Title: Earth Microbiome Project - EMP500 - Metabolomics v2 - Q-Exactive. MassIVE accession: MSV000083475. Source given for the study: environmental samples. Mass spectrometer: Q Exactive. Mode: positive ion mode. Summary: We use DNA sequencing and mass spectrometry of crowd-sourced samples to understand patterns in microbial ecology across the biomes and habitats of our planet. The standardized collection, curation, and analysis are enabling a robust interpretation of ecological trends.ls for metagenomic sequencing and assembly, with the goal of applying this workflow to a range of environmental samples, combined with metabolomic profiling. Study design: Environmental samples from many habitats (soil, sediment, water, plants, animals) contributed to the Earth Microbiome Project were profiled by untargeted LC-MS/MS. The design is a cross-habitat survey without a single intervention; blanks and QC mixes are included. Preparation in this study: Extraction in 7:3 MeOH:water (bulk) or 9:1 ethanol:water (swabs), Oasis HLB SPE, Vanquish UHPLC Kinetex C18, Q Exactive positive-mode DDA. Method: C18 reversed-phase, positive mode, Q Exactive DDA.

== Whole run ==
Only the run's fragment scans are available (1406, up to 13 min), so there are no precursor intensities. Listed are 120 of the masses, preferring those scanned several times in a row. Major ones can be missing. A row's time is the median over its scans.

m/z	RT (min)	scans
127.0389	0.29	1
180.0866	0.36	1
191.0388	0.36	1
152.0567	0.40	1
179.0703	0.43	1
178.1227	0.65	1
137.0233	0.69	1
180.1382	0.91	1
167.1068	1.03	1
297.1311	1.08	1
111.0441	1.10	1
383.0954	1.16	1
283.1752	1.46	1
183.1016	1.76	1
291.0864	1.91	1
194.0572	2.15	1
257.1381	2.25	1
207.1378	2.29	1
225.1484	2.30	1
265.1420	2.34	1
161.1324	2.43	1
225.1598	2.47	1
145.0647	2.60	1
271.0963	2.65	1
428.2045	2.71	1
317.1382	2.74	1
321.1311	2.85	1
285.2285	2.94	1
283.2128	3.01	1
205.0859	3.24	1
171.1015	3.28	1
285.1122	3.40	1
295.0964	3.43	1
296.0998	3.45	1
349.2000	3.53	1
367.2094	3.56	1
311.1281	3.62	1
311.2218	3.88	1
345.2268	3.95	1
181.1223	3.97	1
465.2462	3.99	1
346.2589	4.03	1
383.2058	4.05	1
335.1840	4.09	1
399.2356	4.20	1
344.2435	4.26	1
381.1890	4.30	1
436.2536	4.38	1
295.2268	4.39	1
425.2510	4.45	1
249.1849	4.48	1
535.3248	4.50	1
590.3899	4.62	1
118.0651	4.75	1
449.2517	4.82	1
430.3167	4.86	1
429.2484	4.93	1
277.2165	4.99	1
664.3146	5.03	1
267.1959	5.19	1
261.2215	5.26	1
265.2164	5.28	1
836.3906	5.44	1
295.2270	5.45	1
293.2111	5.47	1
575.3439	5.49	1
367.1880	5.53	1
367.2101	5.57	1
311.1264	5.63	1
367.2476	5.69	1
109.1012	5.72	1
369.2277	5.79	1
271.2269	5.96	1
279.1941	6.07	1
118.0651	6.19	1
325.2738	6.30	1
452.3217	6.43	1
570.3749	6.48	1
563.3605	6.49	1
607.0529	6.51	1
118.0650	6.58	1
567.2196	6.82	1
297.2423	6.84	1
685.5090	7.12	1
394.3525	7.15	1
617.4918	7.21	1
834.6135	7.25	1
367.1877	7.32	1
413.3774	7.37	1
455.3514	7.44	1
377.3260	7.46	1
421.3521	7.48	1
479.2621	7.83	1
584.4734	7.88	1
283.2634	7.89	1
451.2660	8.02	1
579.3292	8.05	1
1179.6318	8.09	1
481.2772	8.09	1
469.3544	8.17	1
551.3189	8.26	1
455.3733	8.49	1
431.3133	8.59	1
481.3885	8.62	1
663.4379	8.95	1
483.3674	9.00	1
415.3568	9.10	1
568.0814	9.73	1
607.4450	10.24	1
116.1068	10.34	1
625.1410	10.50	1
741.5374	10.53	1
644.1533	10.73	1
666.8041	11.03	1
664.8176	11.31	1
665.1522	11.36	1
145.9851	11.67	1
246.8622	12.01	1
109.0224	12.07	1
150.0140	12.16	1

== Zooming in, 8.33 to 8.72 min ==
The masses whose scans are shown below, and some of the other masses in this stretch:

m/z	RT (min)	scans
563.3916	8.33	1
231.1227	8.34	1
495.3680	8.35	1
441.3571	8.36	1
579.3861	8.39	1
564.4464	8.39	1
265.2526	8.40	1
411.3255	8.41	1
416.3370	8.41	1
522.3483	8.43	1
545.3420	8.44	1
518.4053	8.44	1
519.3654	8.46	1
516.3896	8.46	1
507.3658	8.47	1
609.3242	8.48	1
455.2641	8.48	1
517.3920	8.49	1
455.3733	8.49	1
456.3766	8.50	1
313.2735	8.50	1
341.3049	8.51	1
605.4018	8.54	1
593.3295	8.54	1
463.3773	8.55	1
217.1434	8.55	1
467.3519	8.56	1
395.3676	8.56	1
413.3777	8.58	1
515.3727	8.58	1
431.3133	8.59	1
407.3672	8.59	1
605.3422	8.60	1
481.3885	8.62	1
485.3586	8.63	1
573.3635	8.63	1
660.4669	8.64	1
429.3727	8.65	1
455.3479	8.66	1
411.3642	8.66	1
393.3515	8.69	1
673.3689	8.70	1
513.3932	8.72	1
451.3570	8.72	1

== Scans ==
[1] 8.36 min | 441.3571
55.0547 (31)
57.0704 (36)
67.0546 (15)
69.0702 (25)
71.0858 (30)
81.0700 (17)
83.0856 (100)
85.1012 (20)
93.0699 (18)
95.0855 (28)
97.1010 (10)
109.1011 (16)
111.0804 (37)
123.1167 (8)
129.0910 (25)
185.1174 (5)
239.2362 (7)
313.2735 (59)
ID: Best ion formula, uncertain: C26H49O5+. Another ion of the same compound would help confirm this.
Peak formulas, by exact mass: 55.0547 C4H7+ | 57.0704 C4H9+ | 67.0546 C5H7+ | 69.0702 C5H9+ | 71.0858 C5H11+ | 81.0700 C6H9+ | 83.0856 C6H11+ | 85.1012 C6H13+ | 93.0699 C7H9+ | 95.0855 C7H11+ | 97.1010 C7H13+ | 109.1011 C8H13+ | 111.0804 C7H11O+ | 123.1167 C9H15+ | 129.0910 C7H13O2+ | 185.1174 C10H17O3+ | 239.2362 C16H31O+ | 313.2735 C19H37O3+

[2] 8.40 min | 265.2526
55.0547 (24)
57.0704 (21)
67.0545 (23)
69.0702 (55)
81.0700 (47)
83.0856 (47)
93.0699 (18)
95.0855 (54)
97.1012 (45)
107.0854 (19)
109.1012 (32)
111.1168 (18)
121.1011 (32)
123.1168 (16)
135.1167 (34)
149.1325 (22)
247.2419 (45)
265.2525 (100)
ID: Ion formula C18H33O+; adduct and structure open. Likely class: Fatty Acyls.
Peak formulas, by exact mass: 55.0547 C4H7+ | 57.0704 C4H9+ | 67.0545 C5H7+ | 69.0702 C5H9+ | 81.0700 C6H9+ | 83.0856 C6H11+ | 93.0699 C7H9+ | 95.0855 C7H11+ | 97.1012 C7H13+ | 107.0854 C8H11+ | 109.1012 C8H13+ | 111.1168 C8H15+ | 121.1011 C9H13+ | 123.1168 C9H15+ | 135.1167 C10H15+ | 149.1325 C11H17+ | 247.2419 C18H31+ (loss of H2O) | 265.2525 C18H33O+ precursor

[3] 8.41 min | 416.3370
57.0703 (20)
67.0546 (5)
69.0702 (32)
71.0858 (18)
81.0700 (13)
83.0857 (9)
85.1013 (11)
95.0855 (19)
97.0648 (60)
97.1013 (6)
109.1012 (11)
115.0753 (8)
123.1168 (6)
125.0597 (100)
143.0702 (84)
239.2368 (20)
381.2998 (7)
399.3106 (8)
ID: Ion formula C23H46NO5+; adduct and structure open.
Peak formulas, by exact mass: 57.0703 C4H9+ | 67.0546 C5H7+ | 69.0702 C5H9+ | 71.0858 C5H11+ | 81.0700 C6H9+ | 83.0857 C6H11+ | 85.1013 C6H13+ | 95.0855 C7H11+ | 97.0648 C6H9O+ | 97.1013 C7H13+ | 109.1012 C8H13+ | 115.0753 C6H11O2+ | 123.1168 C9H15+ | 125.0597 C7H9O2+ | 143.0702 C7H11O3+ | 239.2368 C16H31O+ | 381.2998 C23H41O4+ (loss of H2O + NH3) | 399.3106 C23H43O5+ (loss of NH3)

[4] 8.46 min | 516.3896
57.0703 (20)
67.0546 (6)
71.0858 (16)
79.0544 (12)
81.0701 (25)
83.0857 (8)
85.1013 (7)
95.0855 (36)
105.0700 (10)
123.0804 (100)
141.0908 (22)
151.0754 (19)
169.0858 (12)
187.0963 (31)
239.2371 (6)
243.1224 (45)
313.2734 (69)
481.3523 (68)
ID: Best ion formula, uncertain: C28H54NO7+.
Peak formulas, by exact mass: 57.0703 C4H9+ | 67.0546 C5H7+ | 71.0858 C5H11+ | 79.0544 C6H7+ | 81.0701 C6H9+ | 83.0857 C6H11+ | 85.1013 C6H13+ | 95.0855 C7H11+ | 105.0700 C8H9+ | 123.0804 C8H11O+ | 141.0908 C8H13O2+ | 151.0754 C9H11O2+ | 169.0858 C9H13O3+ | 187.0963 C9H15O4+ | 239.2371 C16H31O+ | 243.1224 C12H19O5+ | 313.2734 C19H37O3+ | 481.3523 C28H49O6+ (loss of H2O + NH3)

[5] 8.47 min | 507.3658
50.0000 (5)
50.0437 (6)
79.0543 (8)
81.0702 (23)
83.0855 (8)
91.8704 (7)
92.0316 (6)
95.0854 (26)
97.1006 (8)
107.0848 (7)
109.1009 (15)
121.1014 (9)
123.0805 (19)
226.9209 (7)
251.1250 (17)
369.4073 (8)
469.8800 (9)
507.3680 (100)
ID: Best ion formula, uncertain: C28H52NaO6+. A better scan would help confirm this.
Peak formulas, by exact mass: 79.0543 C6H7+ | 81.0702 C6H9+ | 83.0855 C6H11+ | 95.0854 C7H11+ | 97.1006 C7H13+ | 107.0848 C8H11+ | 109.1009 C8H13+ | 121.1014 C9H13+ | 123.0805 C8H11O+ | 251.1250 C12H20NaO4+ | 507.3680 C28H52NaO6+ precursor

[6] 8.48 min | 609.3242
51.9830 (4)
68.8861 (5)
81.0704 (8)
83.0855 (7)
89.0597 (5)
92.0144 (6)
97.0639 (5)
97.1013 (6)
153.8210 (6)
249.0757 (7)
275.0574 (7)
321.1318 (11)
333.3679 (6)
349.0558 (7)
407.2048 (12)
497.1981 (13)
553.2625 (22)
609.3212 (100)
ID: Neutral losses: C4H8 to 553.2625. Fragments with one fitting formula: 97.1013 C7H13+, 89.0597 C4H9O2+, 83.0855 C6H11+, 81.0704 C6H9+. Formula: undetermined. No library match.

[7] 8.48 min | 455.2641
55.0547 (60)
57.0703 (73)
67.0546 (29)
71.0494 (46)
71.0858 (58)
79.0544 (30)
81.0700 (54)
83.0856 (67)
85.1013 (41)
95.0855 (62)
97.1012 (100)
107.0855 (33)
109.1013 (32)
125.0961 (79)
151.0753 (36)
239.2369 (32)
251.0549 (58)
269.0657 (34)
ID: Best ion formula, uncertain: C24H39O8+.
Peak formulas, by exact mass: 55.0547 C4H7+ | 57.0703 C4H9+ | 67.0546 C5H7+ | 71.0494 C4H7O+ | 71.0858 C5H11+ | 79.0544 C6H7+ | 81.0700 C6H9+ | 83.0856 C6H11+ | 85.1013 C6H13+ | 95.0855 C7H11+ | 97.1012 C7H13+ | 107.0855 C8H11+ | 109.1013 C8H13+ | 125.0961 C8H13O+ | 151.0753 C9H11O2+ | 239.2369 C16H31O+ | 269.0657 C12H13O7+

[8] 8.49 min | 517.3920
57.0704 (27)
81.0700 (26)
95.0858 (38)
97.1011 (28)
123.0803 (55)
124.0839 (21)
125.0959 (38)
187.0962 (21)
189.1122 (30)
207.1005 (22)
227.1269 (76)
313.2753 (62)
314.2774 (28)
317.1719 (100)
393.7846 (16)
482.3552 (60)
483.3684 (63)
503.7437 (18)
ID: Ion formula C28H54NO7+; adduct and structure open. The selected precursor is its M+1 isotope peak.

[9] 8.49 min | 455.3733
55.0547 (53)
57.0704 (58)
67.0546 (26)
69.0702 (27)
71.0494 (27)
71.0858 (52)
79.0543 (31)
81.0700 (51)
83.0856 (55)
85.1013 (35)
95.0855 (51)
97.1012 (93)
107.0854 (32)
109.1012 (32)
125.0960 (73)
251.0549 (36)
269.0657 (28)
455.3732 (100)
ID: Best ion formula, uncertain: C27H51O5+. Likely class: Glycerolipids.
Peak formulas, by exact mass: 55.0547 C4H7+ | 57.0704 C4H9+ | 67.0546 C5H7+ | 69.0702 C5H9+ | 71.0494 C4H7O+ | 71.0858 C5H11+ | 79.0543 C6H7+ | 81.0700 C6H9+ | 83.0856 C6H11+ | 85.1013 C6H13+ | 95.0855 C7H11+ | 97.1012 C7H13+ | 107.0854 C8H11+ | 109.1012 C8H13+ | 125.0960 C8H13O+ | 455.3732 C27H51O5+ precursor

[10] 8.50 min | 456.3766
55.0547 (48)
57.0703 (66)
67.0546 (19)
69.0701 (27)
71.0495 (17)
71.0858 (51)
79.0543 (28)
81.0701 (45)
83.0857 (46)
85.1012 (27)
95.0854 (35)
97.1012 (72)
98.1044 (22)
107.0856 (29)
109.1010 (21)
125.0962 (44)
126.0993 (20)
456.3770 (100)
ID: Best ion formula, uncertain: C27H51O5+. The selected precursor is its M+1 isotope peak.

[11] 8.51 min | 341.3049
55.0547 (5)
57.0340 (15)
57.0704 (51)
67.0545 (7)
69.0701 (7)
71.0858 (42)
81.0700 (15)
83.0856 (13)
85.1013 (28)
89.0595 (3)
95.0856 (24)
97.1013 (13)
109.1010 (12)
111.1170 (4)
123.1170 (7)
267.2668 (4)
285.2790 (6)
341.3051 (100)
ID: A weak lead: MG 18:0, C21H42O4, [M+H-H2O]+.
Peak formulas, by exact mass: 55.0547 C4H7+ | 57.0340 C3H5O+ | 57.0704 C4H9+ | 67.0545 C5H7+ | 69.0701 C5H9+ | 71.0858 C5H11+ | 81.0700 C6H9+ | 83.0856 C6H11+ | 85.1013 C6H13+ | 95.0856 C7H11+ | 97.1013 C7H13+ | 109.1010 C8H13+ | 111.1170 C8H15+ | 123.1170 C9H15+ | 285.2790 C18H37O2+ (loss of C3H4O) | 341.3051 C21H41O3+ precursor

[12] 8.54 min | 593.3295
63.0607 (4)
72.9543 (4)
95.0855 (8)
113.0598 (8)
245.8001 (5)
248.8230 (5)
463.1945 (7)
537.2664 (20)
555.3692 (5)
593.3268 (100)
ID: C30H50NaO10+; most likely C30H50O10 as [M+Na]+. No structure assigned. A better scan would help confirm this.
Peak formulas, by exact mass: 95.0855 C7H11+ | 113.0598 C6H9O2+ | 463.1945 C22H32NaO9+ | 537.2664 C26H42NaO10+ (loss of C4H8) | 593.3268 C30H50NaO10+ precursor

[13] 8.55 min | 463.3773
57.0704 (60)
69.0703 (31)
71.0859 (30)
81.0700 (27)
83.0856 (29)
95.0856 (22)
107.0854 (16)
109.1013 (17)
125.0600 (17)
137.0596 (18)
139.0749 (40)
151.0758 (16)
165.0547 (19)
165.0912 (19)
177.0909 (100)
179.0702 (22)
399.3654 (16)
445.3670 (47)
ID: Ion formula C29H51O4+; adduct and structure open.
Peak formulas, by exact mass: 57.0704 C4H9+ | 69.0703 C5H9+ | 71.0859 C5H11+ | 81.0700 C6H9+ | 83.0856 C6H11+ | 95.0856 C7H11+ | 107.0854 C8H11+ | 109.1013 C8H13+ | 125.0600 C7H9O2+ | 137.0596 C8H9O2+ | 139.0749 C8H11O2+ | 151.0758 C9H11O2+ | 165.0547 C9H9O3+ | 165.0912 C10H13O2+ | 177.0909 C11H13O2+ | 179.0702 C10H11O3+ | 445.3670 C29H49O3+ (loss of H2O)

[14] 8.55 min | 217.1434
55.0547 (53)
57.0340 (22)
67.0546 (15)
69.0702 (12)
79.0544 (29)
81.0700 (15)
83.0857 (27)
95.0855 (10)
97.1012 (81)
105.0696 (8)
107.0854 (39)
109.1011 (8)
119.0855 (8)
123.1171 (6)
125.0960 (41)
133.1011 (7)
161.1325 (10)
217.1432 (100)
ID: A weak lead: MG 8:0;O, C11H22O5, [M+H-H2O]+.
Peak formulas, by exact mass: 55.0547 C4H7+ | 57.0340 C3H5O+ | 67.0546 C5H7+ | 69.0702 C5H9+ | 79.0544 C6H7+ | 81.0700 C6H9+ | 83.0857 C6H11+ | 95.0855 C7H11+ | 97.1012 C7H13+ | 105.0696 C8H9+ | 107.0854 C8H11+ | 109.1011 C8H13+ | 119.0855 C9H11+ | 123.1171 C9H15+ (loss of C2H6O4) | 125.0960 C8H13O+ (loss of C3H8O3) | 133.1011 C10H13+ | 217.1432 C11H21O4+ precursor

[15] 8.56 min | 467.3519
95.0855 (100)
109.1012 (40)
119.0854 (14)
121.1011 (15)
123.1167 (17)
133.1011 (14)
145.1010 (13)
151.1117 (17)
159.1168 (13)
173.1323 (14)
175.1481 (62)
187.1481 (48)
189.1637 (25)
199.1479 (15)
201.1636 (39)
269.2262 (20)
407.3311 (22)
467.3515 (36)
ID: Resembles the [M+H-H2O]+ spectrum of methyl betulonate (C=C(C)C1CCC2(C(=O)OC)CCC3(C)C(CCC4C5(C)CCC(=O)C(C)(C)C5CCC43C)C12, m/z 451.3571); the precursor differs by +O. Ion formula C31H47O3+. Most simply an extra oxygen (hydroxylated or oxidized form), position undetermined. The link is tentative.
Peak formulas, by exact mass: 95.0855 C7H11+ | 109.1012 C8H13+ | 119.0854 C9H11+ | 121.1011 C9H13+ | 123.1167 C9H15+ | 133.1011 C10H13+ | 145.1010 C11H13+ | 151.1117 C10H15O+ | 159.1168 C12H15+ | 173.1323 C13H17+ | 175.1481 C13H19+ | 187.1481 C14H19+ | 189.1637 C14H21+ | 199.1479 C15H19+ | 201.1636 C15H21+ | 407.3311 C29H43O+ (loss of C2H4O2) | 467.3515 C31H47O3+ precursor

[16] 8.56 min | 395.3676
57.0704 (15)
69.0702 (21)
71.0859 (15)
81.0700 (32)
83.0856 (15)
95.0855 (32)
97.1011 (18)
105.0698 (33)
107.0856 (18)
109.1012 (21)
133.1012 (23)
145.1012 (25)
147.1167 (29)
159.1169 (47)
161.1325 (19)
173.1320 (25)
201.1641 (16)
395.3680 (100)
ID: C29H47+; most likely C29H50O2 as [M+H-2H2O]+. No structure assigned.
Peak formulas, by exact mass: 57.0704 C4H9+ | 69.0702 C5H9+ | 71.0859 C5H11+ | 81.0700 C6H9+ | 83.0856 C6H11+ | 95.0855 C7H11+ | 97.1011 C7H13+ | 105.0698 C8H9+ | 107.0856 C8H11+ | 109.1012 C8H13+ | 133.1012 C10H13+ | 145.1012 C11H13+ | 147.1167 C11H15+ | 159.1169 C12H15+ | 161.1325 C12H17+ | 173.1320 C13H17+ | 201.1641 C15H21+ | 395.3680 C29H47+ precursor

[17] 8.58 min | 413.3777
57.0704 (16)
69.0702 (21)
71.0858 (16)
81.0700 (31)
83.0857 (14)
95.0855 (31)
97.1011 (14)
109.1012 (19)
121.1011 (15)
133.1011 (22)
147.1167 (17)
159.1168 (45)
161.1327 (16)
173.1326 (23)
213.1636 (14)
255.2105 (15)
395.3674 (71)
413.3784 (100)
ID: Appears at about the same time as scan 16, and the two masses fit one molecule, C29H50O2, as [M+H-2H2O]+ there and [M+H-H2O]+ here. The ion is then C29H49O+.
Peak formulas, by exact mass: 57.0704 C4H9+ | 69.0702 C5H9+ | 71.0858 C5H11+ | 81.0700 C6H9+ | 83.0857 C6H11+ | 95.0855 C7H11+ | 97.1011 C7H13+ | 109.1012 C8H13+ | 121.1011 C9H13+ | 133.1011 C10H13+ | 147.1167 C11H15+ | 159.1168 C12H15+ | 161.1327 C12H17+ | 173.1326 C13H17+ | 213.1636 C16H21+ | 255.2105 C19H27+ | 395.3674 C29H47+ (loss of H2O) | 413.3784 C29H49O+ precursor

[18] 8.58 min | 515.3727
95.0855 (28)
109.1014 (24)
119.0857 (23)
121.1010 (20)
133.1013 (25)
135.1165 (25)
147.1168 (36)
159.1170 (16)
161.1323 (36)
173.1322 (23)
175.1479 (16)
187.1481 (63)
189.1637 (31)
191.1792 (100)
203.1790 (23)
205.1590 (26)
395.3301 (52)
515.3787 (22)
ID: Ion formula C32H51O5+; adduct and structure open.
Peak formulas, by exact mass: 95.0855 C7H11+ | 109.1014 C8H13+ | 119.0857 C9H11+ | 121.1010 C9H13+ | 133.1013 C10H13+ | 135.1165 C10H15+ | 147.1168 C11H15+ | 159.1170 C12H15+ | 161.1323 C12H17+ | 173.1322 C13H17+ | 175.1479 C13H19+ | 187.1481 C14H19+ | 189.1637 C14H21+ | 191.1792 C14H23+ | 203.1790 C15H23+ | 205.1590 C14H21O+ | 395.3301 C28H43O+ | 515.3787 C32H51O5+ precursor

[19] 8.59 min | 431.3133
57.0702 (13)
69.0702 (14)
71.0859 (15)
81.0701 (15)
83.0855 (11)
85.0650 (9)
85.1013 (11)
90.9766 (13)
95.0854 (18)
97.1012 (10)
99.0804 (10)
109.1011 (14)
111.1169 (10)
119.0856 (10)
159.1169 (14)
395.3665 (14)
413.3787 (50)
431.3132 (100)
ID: Ion formula C25H44NaO4+; adduct and structure open. Another ion of the same compound would help confirm this.
Peak formulas, by exact mass: 57.0702 C4H9+ | 69.0702 C5H9+ | 71.0859 C5H11+ | 81.0701 C6H9+ | 83.0855 C6H11+ | 85.0650 C5H9O+ | 85.1013 C6H13+ | 95.0854 C7H11+ | 97.1012 C7H13+ | 99.0804 C6H11O+ | 109.1011 C8H13+ | 111.1169 C8H15+ | 119.0856 C9H11+ | 159.1169 C12H15+ | 431.3132 C25H44NaO4+ precursor

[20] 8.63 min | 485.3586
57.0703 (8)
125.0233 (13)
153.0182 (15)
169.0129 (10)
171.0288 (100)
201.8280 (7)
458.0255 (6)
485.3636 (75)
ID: Fragments with one fitting formula: 171.0288 C7H7O5+, 125.0233 C6H5O3+, 57.0703 C4H9+. Formula: undetermined. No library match.

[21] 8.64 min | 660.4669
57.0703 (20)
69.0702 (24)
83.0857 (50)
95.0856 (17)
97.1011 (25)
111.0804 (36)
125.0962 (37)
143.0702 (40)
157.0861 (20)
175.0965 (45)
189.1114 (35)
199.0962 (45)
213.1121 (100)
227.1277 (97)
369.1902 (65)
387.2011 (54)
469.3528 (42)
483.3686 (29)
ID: Best ion formula, uncertain: C35H66NO10+.
Peak formulas, by exact mass: 57.0703 C4H9+ | 69.0702 C5H9+ | 83.0857 C6H11+ | 95.0856 C7H11+ | 97.1011 C7H13+ | 111.0804 C7H11O+ | 125.0962 C8H13O+ | 143.0702 C7H11O3+ | 157.0861 C8H13O3+ | 175.0965 C8H15O4+ | 189.1114 C9H17O4+ | 199.0962 C10H15O4+ | 213.1121 C11H17O4+ | 227.1277 C12H19O4+ | 387.2011 C19H31O8+ | 469.3528 C27H49O6+ | 483.3686 C28H51O6+

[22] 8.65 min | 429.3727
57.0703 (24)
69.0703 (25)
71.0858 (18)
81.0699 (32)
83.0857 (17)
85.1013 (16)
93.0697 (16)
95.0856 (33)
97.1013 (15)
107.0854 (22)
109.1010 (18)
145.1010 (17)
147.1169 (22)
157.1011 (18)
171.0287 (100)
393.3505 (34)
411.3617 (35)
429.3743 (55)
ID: Ion formula C29H49O2+; adduct and structure open.
Peak formulas, by exact mass: 57.0703 C4H9+ | 69.0703 C5H9+ | 71.0858 C5H11+ | 81.0699 C6H9+ | 83.0857 C6H11+ | 85.1013 C6H13+ | 93.0697 C7H9+ | 95.0856 C7H11+ | 97.1013 C7H13+ | 107.0854 C8H11+ | 109.1010 C8H13+ | 145.1010 C11H13+ | 147.1169 C11H15+ | 157.1011 C12H13+ | 393.3505 C29H45+ (loss of 2 H2O) | 411.3617 C29H47O+ (loss of H2O) | 429.3743 C29H49O2+ precursor
Chance of each structure for C29H48O2 [M+H]+: Stigmastane-3,6-dione, CCC(CCC(C)C1CCC2C3CC(=O)C4CC(=O)CCC4(C)C3CCC12C)C(C)C (16%) | CCC(CCC(C)C1CCC2C3C(C=O)=C4CC(O)CCC4(C)C3CCC12C)C(C)C (14%) | CCC(CCC(C)C1CCC2C3CC(=O)C4(O)CC=CCC4(C)C3CCC12C)C(C)C (6%) | CCC(CCC(C)C1CCC2C3CCC45OC4C(=O)CCC5(C)C3CCC12C)C(C)C (6%) | 1alpha-Hydroxyvitamin D5, C=C1C(=CC=C2CCCC3(C)C2CCC3C(C)CCC(CC)C(C)C)CC(O)CC1O (5%) | not listed (53%)

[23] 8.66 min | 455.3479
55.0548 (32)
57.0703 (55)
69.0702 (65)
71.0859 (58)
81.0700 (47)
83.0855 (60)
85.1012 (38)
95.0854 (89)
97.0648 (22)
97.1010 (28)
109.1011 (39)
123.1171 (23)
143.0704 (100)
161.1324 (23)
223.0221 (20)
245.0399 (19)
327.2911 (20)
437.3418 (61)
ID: Formula candidates: C25H47N2O5+, score 0.70. Under C25H47N2O5+: assigned ions: 161.1324 C12H17+, 143.0704 C7H11O3+, 123.1171 C9H15+, 109.1011 C8H13+, 97.1010 C7H13+, 97.0648 C6H9O+, 95.0854 C7H11+, 85.1012 C6H13+, 83.0855 C6H11+, 81.0700 C6H9+, 71.0859 C5H11+, 69.0702 C5H9+, 57.0703 C4H9+, 55.0548 C4H7+. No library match.

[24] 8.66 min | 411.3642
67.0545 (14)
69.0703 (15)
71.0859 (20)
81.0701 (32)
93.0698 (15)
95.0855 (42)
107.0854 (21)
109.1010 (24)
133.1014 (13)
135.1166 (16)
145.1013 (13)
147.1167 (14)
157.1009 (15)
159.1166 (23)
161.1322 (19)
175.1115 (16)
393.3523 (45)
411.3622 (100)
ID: Ion formula C29H47O+; adduct and structure open.
Peak formulas, by exact mass: 67.0545 C5H7+ | 69.0703 C5H9+ | 71.0859 C5H11+ | 81.0701 C6H9+ | 93.0698 C7H9+ | 95.0855 C7H11+ | 107.0854 C8H11+ | 109.1010 C8H13+ | 133.1014 C10H13+ | 135.1166 C10H15+ | 145.1013 C11H13+ | 147.1167 C11H15+ | 157.1009 C12H13+ | 159.1166 C12H15+ | 161.1322 C12H17+ | 175.1115 C12H15O+ | 393.3523 C29H45+ (loss of H2O) | 411.3622 C29H47O+ precursor

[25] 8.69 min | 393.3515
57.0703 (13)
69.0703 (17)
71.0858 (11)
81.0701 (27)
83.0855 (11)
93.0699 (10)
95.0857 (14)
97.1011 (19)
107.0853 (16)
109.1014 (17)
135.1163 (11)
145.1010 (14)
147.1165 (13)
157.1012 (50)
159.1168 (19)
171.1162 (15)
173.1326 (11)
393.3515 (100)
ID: Ion formula C29H45+; adduct and structure open. Another ion of the same compound would help confirm this.
Peak formulas, by exact mass: 57.0703 C4H9+ | 69.0703 C5H9+ | 71.0858 C5H11+ | 81.0701 C6H9+ | 83.0855 C6H11+ | 93.0699 C7H9+ | 95.0857 C7H11+ | 97.1011 C7H13+ | 107.0853 C8H11+ | 109.1014 C8H13+ | 135.1163 C10H15+ | 145.1010 C11H13+ | 147.1165 C11H15+ | 157.1012 C12H13+ | 159.1168 C12H15+ | 171.1162 C13H15+ | 173.1326 C13H17+ | 393.3515 C29H45+ precursor

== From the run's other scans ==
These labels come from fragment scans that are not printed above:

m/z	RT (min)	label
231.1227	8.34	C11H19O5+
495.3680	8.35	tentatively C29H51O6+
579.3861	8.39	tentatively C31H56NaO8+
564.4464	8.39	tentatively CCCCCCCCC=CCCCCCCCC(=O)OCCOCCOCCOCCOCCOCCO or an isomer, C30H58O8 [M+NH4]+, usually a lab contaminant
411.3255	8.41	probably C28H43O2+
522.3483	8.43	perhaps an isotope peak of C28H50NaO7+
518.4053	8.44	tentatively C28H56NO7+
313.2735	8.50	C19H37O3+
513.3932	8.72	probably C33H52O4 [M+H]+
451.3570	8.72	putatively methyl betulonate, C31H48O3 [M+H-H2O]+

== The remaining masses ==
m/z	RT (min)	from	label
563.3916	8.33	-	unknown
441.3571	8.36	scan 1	tentatively C26H49O5+
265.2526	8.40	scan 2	C18H33O+
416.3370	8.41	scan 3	C23H46NO5+
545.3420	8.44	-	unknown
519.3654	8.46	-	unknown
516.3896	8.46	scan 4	tentatively C28H54NO7+
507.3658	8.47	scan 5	tentatively C28H52NaO6+
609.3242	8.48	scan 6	unknown
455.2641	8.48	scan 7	tentatively C24H39O8+
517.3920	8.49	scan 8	perhaps an isotope peak of C28H54NO7+
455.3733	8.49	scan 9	tentatively C27H51O5+
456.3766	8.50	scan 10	perhaps an isotope peak of C27H51O5+
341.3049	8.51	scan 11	tentatively MG 18:0, C21H42O4 [M+H-H2O]+
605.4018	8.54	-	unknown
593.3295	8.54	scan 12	probably C30H50O10 [M+Na]+
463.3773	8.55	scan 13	C29H51O4+
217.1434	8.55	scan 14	tentatively MG 8:0;O, C11H22O5 [M+H-H2O]+
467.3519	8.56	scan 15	C31H47O3+
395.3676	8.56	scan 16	probably C29H50O2 [M+H-2H2O]+
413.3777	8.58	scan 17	C29H49O+
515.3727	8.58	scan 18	C32H51O5+
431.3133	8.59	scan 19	probably C25H44NaO4+
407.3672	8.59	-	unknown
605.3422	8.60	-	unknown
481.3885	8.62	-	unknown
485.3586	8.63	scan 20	unknown
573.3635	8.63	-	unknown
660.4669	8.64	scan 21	tentatively C35H66NO10+
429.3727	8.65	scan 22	C29H49O2+
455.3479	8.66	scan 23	unknown
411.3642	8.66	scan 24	C29H47O+
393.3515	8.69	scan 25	probably C29H45+
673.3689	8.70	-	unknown